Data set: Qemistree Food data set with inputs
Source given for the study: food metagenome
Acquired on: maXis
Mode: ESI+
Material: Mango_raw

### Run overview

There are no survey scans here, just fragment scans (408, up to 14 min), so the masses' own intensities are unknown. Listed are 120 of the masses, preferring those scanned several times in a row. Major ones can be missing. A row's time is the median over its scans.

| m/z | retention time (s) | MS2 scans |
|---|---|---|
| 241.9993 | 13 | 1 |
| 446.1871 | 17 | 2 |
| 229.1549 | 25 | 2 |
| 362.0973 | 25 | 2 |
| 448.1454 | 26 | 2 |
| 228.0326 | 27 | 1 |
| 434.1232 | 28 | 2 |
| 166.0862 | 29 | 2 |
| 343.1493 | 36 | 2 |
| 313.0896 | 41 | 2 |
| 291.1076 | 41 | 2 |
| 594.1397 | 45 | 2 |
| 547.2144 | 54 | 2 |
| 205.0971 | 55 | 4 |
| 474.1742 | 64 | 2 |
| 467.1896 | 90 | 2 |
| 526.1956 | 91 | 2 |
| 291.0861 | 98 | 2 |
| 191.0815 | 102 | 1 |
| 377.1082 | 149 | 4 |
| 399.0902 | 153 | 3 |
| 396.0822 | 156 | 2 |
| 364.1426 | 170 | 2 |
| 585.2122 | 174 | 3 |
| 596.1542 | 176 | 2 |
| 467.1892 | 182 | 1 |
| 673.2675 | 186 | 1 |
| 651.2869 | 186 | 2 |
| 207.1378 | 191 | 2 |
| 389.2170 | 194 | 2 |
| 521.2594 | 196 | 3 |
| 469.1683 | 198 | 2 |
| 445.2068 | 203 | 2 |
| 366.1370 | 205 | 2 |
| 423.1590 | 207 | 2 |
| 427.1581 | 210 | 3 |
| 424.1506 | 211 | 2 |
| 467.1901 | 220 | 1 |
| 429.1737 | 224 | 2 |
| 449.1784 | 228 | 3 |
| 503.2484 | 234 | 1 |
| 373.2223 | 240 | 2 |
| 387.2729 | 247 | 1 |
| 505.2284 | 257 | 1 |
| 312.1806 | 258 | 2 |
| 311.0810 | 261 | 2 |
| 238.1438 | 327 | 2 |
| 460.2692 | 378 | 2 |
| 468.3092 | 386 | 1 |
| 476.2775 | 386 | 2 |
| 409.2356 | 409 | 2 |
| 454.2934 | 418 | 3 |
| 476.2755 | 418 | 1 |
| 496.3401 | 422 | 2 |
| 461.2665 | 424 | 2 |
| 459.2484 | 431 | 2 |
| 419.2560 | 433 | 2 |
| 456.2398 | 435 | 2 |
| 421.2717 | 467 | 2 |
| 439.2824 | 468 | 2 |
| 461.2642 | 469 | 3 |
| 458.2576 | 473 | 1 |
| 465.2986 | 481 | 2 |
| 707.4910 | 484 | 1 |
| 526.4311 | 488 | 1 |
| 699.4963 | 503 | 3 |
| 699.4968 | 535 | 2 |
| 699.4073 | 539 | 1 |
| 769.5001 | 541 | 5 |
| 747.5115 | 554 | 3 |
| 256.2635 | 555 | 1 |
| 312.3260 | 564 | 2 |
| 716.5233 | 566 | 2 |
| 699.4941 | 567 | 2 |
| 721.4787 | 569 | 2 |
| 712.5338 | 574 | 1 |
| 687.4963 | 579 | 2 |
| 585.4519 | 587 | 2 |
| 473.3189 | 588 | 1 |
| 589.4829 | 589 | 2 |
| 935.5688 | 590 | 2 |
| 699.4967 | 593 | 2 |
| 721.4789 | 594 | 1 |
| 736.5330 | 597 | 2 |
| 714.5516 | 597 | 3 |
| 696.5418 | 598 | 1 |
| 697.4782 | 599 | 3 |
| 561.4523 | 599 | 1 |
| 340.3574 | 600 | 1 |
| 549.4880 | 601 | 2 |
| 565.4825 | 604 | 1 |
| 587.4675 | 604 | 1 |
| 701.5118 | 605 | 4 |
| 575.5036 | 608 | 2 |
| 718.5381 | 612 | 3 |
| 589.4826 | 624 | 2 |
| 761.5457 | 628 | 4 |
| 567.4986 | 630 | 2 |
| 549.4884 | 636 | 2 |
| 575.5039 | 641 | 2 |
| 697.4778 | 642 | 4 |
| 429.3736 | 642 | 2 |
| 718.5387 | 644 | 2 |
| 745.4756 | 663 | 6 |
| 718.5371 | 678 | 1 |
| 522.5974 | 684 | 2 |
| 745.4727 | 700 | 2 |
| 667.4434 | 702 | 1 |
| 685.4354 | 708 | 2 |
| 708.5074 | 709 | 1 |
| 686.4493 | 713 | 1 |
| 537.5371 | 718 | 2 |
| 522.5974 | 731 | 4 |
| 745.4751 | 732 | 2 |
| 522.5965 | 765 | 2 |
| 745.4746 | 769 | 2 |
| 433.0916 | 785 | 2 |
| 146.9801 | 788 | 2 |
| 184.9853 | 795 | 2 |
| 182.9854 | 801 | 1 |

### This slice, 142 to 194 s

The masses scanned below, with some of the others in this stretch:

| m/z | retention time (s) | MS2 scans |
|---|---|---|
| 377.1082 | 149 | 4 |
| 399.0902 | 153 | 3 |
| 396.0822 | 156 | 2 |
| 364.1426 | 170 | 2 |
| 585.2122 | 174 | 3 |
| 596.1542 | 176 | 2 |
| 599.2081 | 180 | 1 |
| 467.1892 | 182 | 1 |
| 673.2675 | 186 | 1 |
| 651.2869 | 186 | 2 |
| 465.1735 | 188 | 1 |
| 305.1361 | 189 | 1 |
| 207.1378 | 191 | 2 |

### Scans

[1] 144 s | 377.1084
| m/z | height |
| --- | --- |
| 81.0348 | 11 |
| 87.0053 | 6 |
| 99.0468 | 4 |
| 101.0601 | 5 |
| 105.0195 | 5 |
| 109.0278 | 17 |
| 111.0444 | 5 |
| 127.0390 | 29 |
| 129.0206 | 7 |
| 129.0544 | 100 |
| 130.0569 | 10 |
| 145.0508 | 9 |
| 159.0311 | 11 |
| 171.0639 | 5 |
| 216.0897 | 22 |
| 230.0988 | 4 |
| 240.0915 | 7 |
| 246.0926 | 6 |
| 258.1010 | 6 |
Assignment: Small ions: 145.0508 C7H5N4+, 129.0544 C6H9O3+, 127.0390 C6H7O3+.

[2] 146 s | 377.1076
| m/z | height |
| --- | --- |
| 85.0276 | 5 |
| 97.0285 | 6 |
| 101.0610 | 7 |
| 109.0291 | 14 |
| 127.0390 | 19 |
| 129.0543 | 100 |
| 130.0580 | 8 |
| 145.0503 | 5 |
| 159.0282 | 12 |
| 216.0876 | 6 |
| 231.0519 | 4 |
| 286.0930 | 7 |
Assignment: [M+H]+ of C15H20O11; a weak lead is Furaneol 4-(6-malonylglucoside), CC1=C(OC2OC(COC(=O)CC(=O)O)C(O)C(O)C2O)C(=O)C(C)O1 or something close to it.
Assigned peaks: 159.0282 C6H7O5+; 145.0503 C6H9O4+; 129.0543 C6H9O3+; 127.0390 C6H7O3+; 109.0291 C6H5O2+; 97.0285 C5H5O2+; 85.0276 C4H5O2+

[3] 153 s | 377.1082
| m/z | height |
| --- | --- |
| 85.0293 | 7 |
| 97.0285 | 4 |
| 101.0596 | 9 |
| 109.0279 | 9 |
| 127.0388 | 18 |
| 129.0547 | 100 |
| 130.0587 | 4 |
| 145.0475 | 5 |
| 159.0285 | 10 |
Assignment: [M+H]+ of C15H20O11; a weak lead is Furaneol 4-(6-malonylglucoside), CC1=C(OC2OC(COC(=O)CC(=O)O)C(O)C(O)C2O)C(=O)C(C)O1 or something close to it.
Assigned peaks: 159.0285 C6H7O5+; 129.0547 C6H9O3+; 127.0388 C6H7O3+; 109.0279 C6H5O2+; 101.0596 C5H9O2+; 97.0285 C5H5O2+; 85.0293 C4H5O2+

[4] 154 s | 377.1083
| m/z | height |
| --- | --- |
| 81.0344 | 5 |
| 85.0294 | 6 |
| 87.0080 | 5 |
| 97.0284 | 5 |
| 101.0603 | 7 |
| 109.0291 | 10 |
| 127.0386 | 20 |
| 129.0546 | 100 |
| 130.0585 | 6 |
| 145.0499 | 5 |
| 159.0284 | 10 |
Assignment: [M+H]+ of C15H20O11; a weak lead is Furaneol 4-(6-malonylglucoside), CC1=C(OC2OC(COC(=O)CC(=O)O)C(O)C(O)C2O)C(=O)C(C)O1 or something close to it.
Assigned peaks: 159.0284 C6H7O5+; 145.0499 C6H9O4+; 129.0546 C6H9O3+; 127.0386 C6H7O3+; 109.0291 C6H5O2+; 101.0603 C5H9O2+; 97.0284 C5H5O2+; 87.0080 C3H3O3+; 81.0344 C5H5O+

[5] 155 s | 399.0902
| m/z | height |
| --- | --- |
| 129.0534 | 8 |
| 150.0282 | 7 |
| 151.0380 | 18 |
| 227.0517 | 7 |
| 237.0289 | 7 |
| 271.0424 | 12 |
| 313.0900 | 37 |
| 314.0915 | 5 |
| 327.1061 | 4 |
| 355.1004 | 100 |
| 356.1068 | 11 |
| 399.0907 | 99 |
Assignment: Appears at about the same time as scan 2, and the two masses fit one molecule, C15H20O11, as [M+H]+ there and [M+Na]+ here. [M+Na]+ of C15H20O11; a weak lead is Furaneol 4-(6-malonylglucoside), CC1=C(OC2OC(COC(=O)CC(=O)O)C(O)C(O)C2O)C(=O)C(C)O1 or something close to it.
Assigned peaks: 399.0907 C15H20NaO11+ (precursor); 355.1004 C14H20NaO9+; 313.0900 C12H18NaO8+; 271.0424 C9H12NaO8+; 227.0517 C8H12NaO6+; 151.0380 C8H7O3+

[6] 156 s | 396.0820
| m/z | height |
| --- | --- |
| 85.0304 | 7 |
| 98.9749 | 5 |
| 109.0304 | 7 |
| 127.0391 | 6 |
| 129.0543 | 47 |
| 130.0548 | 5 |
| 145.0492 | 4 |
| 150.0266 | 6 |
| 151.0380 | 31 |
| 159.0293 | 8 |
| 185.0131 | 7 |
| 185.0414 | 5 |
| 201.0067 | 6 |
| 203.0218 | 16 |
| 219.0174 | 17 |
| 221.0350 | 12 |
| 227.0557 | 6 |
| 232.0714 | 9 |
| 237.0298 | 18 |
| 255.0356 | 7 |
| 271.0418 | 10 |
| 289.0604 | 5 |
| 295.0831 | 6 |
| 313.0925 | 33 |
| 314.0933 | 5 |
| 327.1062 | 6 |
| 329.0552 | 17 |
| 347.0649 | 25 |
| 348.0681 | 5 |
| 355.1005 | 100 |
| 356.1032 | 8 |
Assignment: Small ions: 129.0543 C6H9O3+, 127.0391 C6H7O3+.

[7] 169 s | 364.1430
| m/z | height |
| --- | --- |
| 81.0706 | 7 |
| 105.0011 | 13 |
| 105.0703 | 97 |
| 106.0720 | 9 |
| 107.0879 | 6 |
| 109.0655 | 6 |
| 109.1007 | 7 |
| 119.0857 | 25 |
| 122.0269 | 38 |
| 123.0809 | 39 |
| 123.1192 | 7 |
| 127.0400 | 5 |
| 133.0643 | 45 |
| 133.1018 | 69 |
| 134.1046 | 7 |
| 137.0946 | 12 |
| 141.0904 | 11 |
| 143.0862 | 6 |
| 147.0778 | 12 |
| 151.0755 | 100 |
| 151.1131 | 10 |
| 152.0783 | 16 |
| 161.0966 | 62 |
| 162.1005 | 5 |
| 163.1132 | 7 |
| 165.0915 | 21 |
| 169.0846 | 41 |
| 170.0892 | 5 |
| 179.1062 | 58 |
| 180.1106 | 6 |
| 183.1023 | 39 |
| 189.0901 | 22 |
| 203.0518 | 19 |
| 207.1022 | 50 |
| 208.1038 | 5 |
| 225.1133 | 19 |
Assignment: Small ions: 165.0915 C10H13O2+, 133.1018 C10H13+, 123.0809 C8H11O+, 119.0857 C9H11+, 109.1007 C8H13+, 105.0703 C8H9+.

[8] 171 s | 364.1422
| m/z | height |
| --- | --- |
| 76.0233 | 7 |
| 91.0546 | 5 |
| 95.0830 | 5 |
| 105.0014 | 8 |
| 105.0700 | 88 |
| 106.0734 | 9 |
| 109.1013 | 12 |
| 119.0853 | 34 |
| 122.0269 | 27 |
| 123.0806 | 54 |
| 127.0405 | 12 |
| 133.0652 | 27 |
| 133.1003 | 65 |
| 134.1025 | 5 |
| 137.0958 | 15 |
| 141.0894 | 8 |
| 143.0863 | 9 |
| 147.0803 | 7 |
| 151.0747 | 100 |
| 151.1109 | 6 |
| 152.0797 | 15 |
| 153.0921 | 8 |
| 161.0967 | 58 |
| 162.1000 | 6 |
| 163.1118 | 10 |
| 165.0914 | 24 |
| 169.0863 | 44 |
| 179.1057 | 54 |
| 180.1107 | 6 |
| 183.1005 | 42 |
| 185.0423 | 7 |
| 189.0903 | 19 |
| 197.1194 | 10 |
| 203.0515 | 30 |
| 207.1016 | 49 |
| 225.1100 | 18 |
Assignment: Small ions: 169.0863 C9H13O3+, 165.0914 C10H13O2+, 163.1118 C11H15O+, 137.0958 C9H13O+, 123.0806 C8H11O+, 119.0853 C9H11+, 109.1013 C8H13+, 105.0700 C8H9+, 91.0546 C7H7+.

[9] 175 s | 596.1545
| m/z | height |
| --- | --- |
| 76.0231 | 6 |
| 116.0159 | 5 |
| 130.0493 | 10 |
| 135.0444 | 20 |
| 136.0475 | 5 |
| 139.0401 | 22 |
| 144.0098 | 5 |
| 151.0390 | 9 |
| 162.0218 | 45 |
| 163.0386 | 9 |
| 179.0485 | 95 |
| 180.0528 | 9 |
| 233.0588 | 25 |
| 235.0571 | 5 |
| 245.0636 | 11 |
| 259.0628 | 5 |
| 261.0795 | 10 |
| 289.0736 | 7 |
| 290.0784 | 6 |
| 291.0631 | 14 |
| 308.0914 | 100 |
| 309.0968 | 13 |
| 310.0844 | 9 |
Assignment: Candidate ion formulas, none certain: C25H30N3O12S+, score 0.15. Small ions: 130.0493 C5H8NO3+.

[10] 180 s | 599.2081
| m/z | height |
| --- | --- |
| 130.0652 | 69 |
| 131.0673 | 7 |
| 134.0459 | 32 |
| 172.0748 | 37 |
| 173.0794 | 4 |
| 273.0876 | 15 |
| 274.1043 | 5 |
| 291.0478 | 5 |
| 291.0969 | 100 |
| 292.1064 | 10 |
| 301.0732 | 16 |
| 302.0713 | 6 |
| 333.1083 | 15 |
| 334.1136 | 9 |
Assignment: Small ions: 134.0459 C5H4N5+, 130.0652 C9H8N+. Possible markers: 130.0652 (indole methylene).

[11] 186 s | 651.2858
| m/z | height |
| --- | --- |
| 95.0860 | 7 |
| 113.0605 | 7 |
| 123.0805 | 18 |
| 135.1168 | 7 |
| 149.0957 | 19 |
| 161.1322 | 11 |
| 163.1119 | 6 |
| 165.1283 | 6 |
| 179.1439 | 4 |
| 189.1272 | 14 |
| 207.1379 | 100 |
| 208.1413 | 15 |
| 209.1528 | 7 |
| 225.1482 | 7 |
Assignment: Tentative composition C29H47O16+.
Assigned peaks: 225.1482 C13H21O3+; 209.1528 C13H21O2+; 207.1379 C13H19O2+; 189.1272 C13H17O+; 179.1439 C12H19O+; 165.1283 C11H17O+; 163.1119 C11H15O+; 161.1322 C12H17+; 149.0957 C10H13O+; 135.1168 C10H15+; 123.0805 C8H11O+; 113.0605 C6H9O2+; 95.0860 C7H11+

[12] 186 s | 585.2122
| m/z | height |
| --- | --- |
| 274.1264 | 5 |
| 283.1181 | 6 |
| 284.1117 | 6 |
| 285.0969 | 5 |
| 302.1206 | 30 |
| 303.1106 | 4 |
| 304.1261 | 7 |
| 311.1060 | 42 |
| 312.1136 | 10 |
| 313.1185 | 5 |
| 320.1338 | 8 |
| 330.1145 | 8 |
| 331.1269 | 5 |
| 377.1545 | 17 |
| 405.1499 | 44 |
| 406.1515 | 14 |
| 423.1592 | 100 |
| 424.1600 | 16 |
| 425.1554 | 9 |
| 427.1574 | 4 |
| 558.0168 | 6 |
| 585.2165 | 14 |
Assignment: Mass differences fit C6H10O5 to 423.1592, C6H12O6 to 405.1499.

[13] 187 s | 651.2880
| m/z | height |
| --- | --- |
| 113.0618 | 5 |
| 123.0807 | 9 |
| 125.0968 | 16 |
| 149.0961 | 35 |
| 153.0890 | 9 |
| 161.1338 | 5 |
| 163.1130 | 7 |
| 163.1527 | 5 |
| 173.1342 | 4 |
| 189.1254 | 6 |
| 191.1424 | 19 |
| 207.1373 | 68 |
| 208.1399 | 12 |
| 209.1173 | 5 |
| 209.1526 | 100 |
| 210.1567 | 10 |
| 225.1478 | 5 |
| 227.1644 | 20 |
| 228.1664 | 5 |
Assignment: Tentative composition C29H47O16+.
Assigned peaks: 227.1644 C13H23O3+; 225.1478 C13H21O3+; 209.1526 C13H21O2+; 209.1173 C12H17O3+; 207.1373 C13H19O2+; 191.1424 C13H19O+; 149.0961 C10H13O+; 125.0968 C8H13O+; 123.0807 C8H11O+

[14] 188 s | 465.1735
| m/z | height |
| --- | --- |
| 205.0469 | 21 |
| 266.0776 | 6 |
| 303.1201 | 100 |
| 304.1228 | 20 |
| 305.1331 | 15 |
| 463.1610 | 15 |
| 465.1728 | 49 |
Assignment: Likely formula C21H30O10 ([M+Na]+, ion C21H30NaO10+).
Assigned peaks: 465.1728 C21H30NaO10+ (precursor); 303.1201 C15H20NaO5+; 205.0469 C9H10NaO4+

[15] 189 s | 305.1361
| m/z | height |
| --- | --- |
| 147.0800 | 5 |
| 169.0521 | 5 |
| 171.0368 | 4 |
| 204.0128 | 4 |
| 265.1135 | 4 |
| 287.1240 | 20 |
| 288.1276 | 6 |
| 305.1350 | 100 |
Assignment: Ion formula C15H22NaO5+; adduct and structure open.

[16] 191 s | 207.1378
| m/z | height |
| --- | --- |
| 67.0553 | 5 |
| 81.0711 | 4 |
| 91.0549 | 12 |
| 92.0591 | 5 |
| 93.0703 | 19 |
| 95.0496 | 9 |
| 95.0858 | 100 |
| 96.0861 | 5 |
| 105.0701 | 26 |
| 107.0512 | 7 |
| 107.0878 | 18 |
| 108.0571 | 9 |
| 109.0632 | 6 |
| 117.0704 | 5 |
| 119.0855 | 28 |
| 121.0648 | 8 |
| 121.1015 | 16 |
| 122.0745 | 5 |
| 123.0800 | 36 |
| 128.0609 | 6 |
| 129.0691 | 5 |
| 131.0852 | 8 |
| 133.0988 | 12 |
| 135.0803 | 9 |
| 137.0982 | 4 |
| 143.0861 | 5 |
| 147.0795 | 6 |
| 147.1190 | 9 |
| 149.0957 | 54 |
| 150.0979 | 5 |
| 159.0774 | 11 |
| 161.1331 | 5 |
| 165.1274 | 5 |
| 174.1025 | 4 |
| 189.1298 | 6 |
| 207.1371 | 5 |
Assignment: Ion formula C13H19O2+; adduct and structure open.
Assigned peaks: 207.1371 C13H19O2+ (precursor); 165.1274 C11H17O+; 161.1331 C12H17+; 149.0957 C10H13O+; 147.0795 C10H11O+; 143.0861 C11H11+; 135.0803 C9H11O+; 131.0852 C10H11+; 129.0691 C10H9+; 123.0800 C8H11O+; 121.1015 C9H13+; 121.0648 C8H9O+; 119.0855 C9H11+; 117.0704 C9H9+; 105.0701 C8H9+; 95.0858 C7H11+; 95.0496 C6H7O+; 93.0703 C7H9+; 91.0549 C7H7+

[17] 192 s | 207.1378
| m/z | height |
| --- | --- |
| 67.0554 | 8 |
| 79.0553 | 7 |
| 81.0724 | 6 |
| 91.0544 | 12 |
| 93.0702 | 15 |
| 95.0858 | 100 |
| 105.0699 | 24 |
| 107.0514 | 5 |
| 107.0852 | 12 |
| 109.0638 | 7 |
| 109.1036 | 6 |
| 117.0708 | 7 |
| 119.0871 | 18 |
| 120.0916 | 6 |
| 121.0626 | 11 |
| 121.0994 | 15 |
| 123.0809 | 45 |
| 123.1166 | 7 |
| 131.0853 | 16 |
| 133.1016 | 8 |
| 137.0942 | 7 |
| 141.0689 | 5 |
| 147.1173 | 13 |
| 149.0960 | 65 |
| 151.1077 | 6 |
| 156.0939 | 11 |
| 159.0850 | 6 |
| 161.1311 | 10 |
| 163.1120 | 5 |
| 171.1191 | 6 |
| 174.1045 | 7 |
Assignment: Likely formula C13H18O2 ([M+H]+, ion C13H19O2+).
Assigned peaks: 163.1120 C11H15O+; 156.0939 C12H12+•; 149.0960 C10H13O+; 147.1173 C11H15+; 141.0689 C11H9+; 133.1016 C10H13+; 131.0853 C10H11+; 123.1166 C9H15+; 123.0809 C8H11O+; 117.0708 C9H9+; 107.0852 C8H11+; 105.0699 C8H9+; 95.0858 C7H11+; 93.0702 C7H9+; 91.0544 C7H7+
Ranked candidates for C13H18O2 [M+H]+: 6% 4-Oxo-b-ionone, CC(=O)C=CC1=C(C)C(=O)CCC1(C)C; 4% 3,5,5-trimethyl-4-[(E)-3-oxobut-1-enyl]cyclohex-3-en-1-one, CC(=O)C=CC1=C(C)CC(=O)CC1(C)C; 90% not listed

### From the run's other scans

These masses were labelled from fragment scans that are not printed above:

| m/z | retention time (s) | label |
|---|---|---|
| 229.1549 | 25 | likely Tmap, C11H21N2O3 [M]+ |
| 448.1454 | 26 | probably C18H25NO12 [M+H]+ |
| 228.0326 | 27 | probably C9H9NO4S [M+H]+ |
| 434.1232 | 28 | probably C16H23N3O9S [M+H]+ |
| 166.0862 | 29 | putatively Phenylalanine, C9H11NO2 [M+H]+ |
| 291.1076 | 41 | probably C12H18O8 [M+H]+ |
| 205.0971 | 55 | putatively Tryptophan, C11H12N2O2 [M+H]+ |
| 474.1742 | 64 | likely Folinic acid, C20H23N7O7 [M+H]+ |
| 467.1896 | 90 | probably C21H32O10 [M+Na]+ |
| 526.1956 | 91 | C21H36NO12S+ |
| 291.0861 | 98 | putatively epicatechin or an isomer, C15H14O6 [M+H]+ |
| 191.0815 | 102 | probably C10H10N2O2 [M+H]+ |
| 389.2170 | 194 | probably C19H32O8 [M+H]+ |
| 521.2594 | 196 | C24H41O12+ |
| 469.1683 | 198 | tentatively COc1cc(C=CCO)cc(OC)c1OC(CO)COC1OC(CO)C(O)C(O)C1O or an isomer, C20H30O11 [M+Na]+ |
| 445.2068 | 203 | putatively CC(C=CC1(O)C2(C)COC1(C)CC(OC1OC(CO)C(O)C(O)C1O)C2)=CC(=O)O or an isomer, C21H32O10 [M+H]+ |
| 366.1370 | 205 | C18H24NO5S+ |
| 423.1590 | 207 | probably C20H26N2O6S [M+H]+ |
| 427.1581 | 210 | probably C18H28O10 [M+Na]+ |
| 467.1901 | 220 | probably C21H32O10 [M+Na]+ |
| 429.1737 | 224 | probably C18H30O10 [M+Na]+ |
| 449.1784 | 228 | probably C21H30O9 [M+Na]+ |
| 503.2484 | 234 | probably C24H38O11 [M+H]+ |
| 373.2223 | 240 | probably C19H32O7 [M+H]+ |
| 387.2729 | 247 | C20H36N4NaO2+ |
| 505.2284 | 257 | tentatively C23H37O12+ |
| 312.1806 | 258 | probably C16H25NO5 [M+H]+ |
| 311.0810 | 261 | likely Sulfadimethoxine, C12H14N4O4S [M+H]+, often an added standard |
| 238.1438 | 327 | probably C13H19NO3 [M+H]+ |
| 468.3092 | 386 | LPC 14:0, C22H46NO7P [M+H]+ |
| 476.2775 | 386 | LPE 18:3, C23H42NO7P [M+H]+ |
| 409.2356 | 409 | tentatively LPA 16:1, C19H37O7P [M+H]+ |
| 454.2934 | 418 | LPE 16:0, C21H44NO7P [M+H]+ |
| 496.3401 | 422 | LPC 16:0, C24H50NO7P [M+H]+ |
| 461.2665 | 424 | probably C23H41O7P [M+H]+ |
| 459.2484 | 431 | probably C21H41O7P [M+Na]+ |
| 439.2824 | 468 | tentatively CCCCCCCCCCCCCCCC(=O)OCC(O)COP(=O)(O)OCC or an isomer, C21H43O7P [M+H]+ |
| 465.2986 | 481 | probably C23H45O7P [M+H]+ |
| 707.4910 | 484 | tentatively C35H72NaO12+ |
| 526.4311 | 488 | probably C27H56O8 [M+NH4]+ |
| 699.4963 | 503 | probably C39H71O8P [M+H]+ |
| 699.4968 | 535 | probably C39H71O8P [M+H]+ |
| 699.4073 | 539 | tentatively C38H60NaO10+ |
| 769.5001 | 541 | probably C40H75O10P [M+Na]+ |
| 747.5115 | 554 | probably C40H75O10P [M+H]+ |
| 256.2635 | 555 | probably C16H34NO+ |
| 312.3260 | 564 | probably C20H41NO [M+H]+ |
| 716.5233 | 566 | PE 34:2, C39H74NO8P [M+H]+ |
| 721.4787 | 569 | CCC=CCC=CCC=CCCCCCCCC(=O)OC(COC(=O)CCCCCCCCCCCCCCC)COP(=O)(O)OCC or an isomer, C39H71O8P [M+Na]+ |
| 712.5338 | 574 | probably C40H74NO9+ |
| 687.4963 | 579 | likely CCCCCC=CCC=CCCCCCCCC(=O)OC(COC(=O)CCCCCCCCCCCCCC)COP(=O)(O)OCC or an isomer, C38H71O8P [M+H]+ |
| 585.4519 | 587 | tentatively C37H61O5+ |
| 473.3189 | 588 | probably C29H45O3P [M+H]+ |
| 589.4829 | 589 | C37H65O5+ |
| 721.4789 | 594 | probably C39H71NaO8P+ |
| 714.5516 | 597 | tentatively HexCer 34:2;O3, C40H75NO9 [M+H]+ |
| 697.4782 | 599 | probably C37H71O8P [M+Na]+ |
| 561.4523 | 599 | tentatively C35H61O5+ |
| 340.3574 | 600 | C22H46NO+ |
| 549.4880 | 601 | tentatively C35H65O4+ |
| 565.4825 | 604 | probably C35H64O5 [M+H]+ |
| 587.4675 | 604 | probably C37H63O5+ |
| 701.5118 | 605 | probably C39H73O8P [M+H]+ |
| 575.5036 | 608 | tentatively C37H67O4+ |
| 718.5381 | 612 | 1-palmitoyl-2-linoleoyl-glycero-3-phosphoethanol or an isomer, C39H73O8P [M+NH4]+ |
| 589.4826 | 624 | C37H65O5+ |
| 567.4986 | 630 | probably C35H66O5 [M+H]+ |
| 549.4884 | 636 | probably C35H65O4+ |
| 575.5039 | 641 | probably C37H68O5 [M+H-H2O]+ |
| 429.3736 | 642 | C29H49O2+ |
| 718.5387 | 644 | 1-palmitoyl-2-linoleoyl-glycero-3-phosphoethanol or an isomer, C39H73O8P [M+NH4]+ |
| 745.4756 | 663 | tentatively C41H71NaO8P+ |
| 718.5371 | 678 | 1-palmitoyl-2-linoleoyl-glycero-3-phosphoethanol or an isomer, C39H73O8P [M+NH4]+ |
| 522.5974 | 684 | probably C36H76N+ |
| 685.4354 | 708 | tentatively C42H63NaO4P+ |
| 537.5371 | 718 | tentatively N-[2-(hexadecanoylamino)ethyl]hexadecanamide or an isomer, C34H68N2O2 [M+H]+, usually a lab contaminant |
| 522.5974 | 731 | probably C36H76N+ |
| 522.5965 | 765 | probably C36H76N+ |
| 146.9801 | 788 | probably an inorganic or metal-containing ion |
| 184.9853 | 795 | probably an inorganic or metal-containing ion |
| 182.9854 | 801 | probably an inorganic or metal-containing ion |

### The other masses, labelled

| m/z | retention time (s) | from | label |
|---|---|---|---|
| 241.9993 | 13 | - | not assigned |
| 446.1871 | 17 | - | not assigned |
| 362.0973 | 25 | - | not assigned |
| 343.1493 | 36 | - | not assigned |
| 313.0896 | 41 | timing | probably [M+Na]+ of the molecule that gives 291.1076 (C12H18O8) |
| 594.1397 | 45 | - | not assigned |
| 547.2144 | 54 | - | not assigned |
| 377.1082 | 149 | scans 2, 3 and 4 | tentatively Furaneol 4-(6-malonylglucoside) or an isomer, C15H20O11 [M+H]+ |
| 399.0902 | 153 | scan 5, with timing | probably [M+Na]+ of the molecule that gives 377.1082 (tentatively Furaneol 4-(6-malonylglucoside) or an isomer) |
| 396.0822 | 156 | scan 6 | not assigned |
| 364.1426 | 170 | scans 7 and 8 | not assigned |
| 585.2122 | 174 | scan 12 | not assigned |
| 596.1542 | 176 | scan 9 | not assigned |
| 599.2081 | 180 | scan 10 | not assigned |
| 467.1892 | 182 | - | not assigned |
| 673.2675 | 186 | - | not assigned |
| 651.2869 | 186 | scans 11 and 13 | tentatively C29H47O16+ |
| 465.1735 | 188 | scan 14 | probably C21H30O10 [M+Na]+ |
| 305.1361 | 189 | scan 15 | probably C15H22NaO5+ |
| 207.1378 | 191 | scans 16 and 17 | probably C13H18O2 [M+H]+ |
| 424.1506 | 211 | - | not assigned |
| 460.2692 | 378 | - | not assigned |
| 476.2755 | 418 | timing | probably [M+Na]+ of the molecule that gives 454.2934 (LPE 16:0) |
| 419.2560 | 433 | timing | probably [M+H-H2O]+ of the molecule that gives 459.2484 (C21H41O7P) |
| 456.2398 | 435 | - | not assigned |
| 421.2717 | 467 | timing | probably [M+H-H2O]+ of the molecule that gives 439.2824 (tentatively CCCCCCCCCCCCCCCC(=O)OCC(O)COP(=O)(O)OCC or an isomer) |
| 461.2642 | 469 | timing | probably [M+Na]+ of the molecule that gives 439.2824 (tentatively CCCCCCCCCCCCCCCC(=O)OCC(O)COP(=O)(O)OCC or an isomer) |
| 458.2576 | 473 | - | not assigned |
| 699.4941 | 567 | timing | probably [M+H]+ of the molecule that gives 721.4787 (C39H71O8P) |
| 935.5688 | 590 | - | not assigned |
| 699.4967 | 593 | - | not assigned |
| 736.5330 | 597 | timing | probably [M+Na]+ of the molecule that gives 714.5516 (tentatively HexCer 34:2;O3) |
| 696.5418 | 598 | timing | probably [M+H-H2O]+ of the molecule that gives 714.5516 (tentatively HexCer 34:2;O3) |
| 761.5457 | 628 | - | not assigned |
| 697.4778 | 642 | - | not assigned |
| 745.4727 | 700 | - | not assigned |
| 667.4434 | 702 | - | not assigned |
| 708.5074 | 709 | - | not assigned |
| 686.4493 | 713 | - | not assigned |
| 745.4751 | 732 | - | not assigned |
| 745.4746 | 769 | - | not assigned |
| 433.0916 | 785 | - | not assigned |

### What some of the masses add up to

- At 41 s, 2 masses probably come from one molecule, C12H18O8: 291.1076 [M+H]+ and 313.0896 [M+Na]+.
- At 149 s, 2 masses probably come from one molecule, tentatively Furaneol 4-(6-malonylglucoside) or an isomer (C15H20O11): 377.1082 [M+H]+ and 399.0902 [M+Na]+.
- At 418 s, 2 masses probably come from one molecule, LPE 16:0 (C21H44NO7P): 454.2934 [M+H]+ and 476.2755 [M+Na]+.
- At 431 s, 2 masses probably come from one molecule, C21H41O7P: 459.2484 [M+Na]+ and 419.2560 [M+H-H2O]+.
- At 468 s, 3 masses probably come from one molecule, tentatively CCCCCCCCCCCCCCCC(=O)OCC(O)COP(=O)(O)OCC or an isomer (C21H43O7P): 439.2824 [M+H]+, 461.2642 [M+Na]+ and 421.2717 [M+H-H2O]+.
- At 569 s, 2 masses probably come from one molecule, CCC=CCC=CCC=CCCCCCCCC(=O)OC(COC(=O)CCCCCCCCCCCCCCC)COP(=O)(O)OCC or an isomer (C39H71O8P): 721.4787 [M+Na]+ and 699.4941 [M+H]+.
- At 597 s, 3 masses probably come from one molecule, tentatively HexCer 34:2;O3 (C40H75NO9): 714.5516 [M+H]+, 736.5330 [M+Na]+ and 696.5418 [M+H-H2O]+.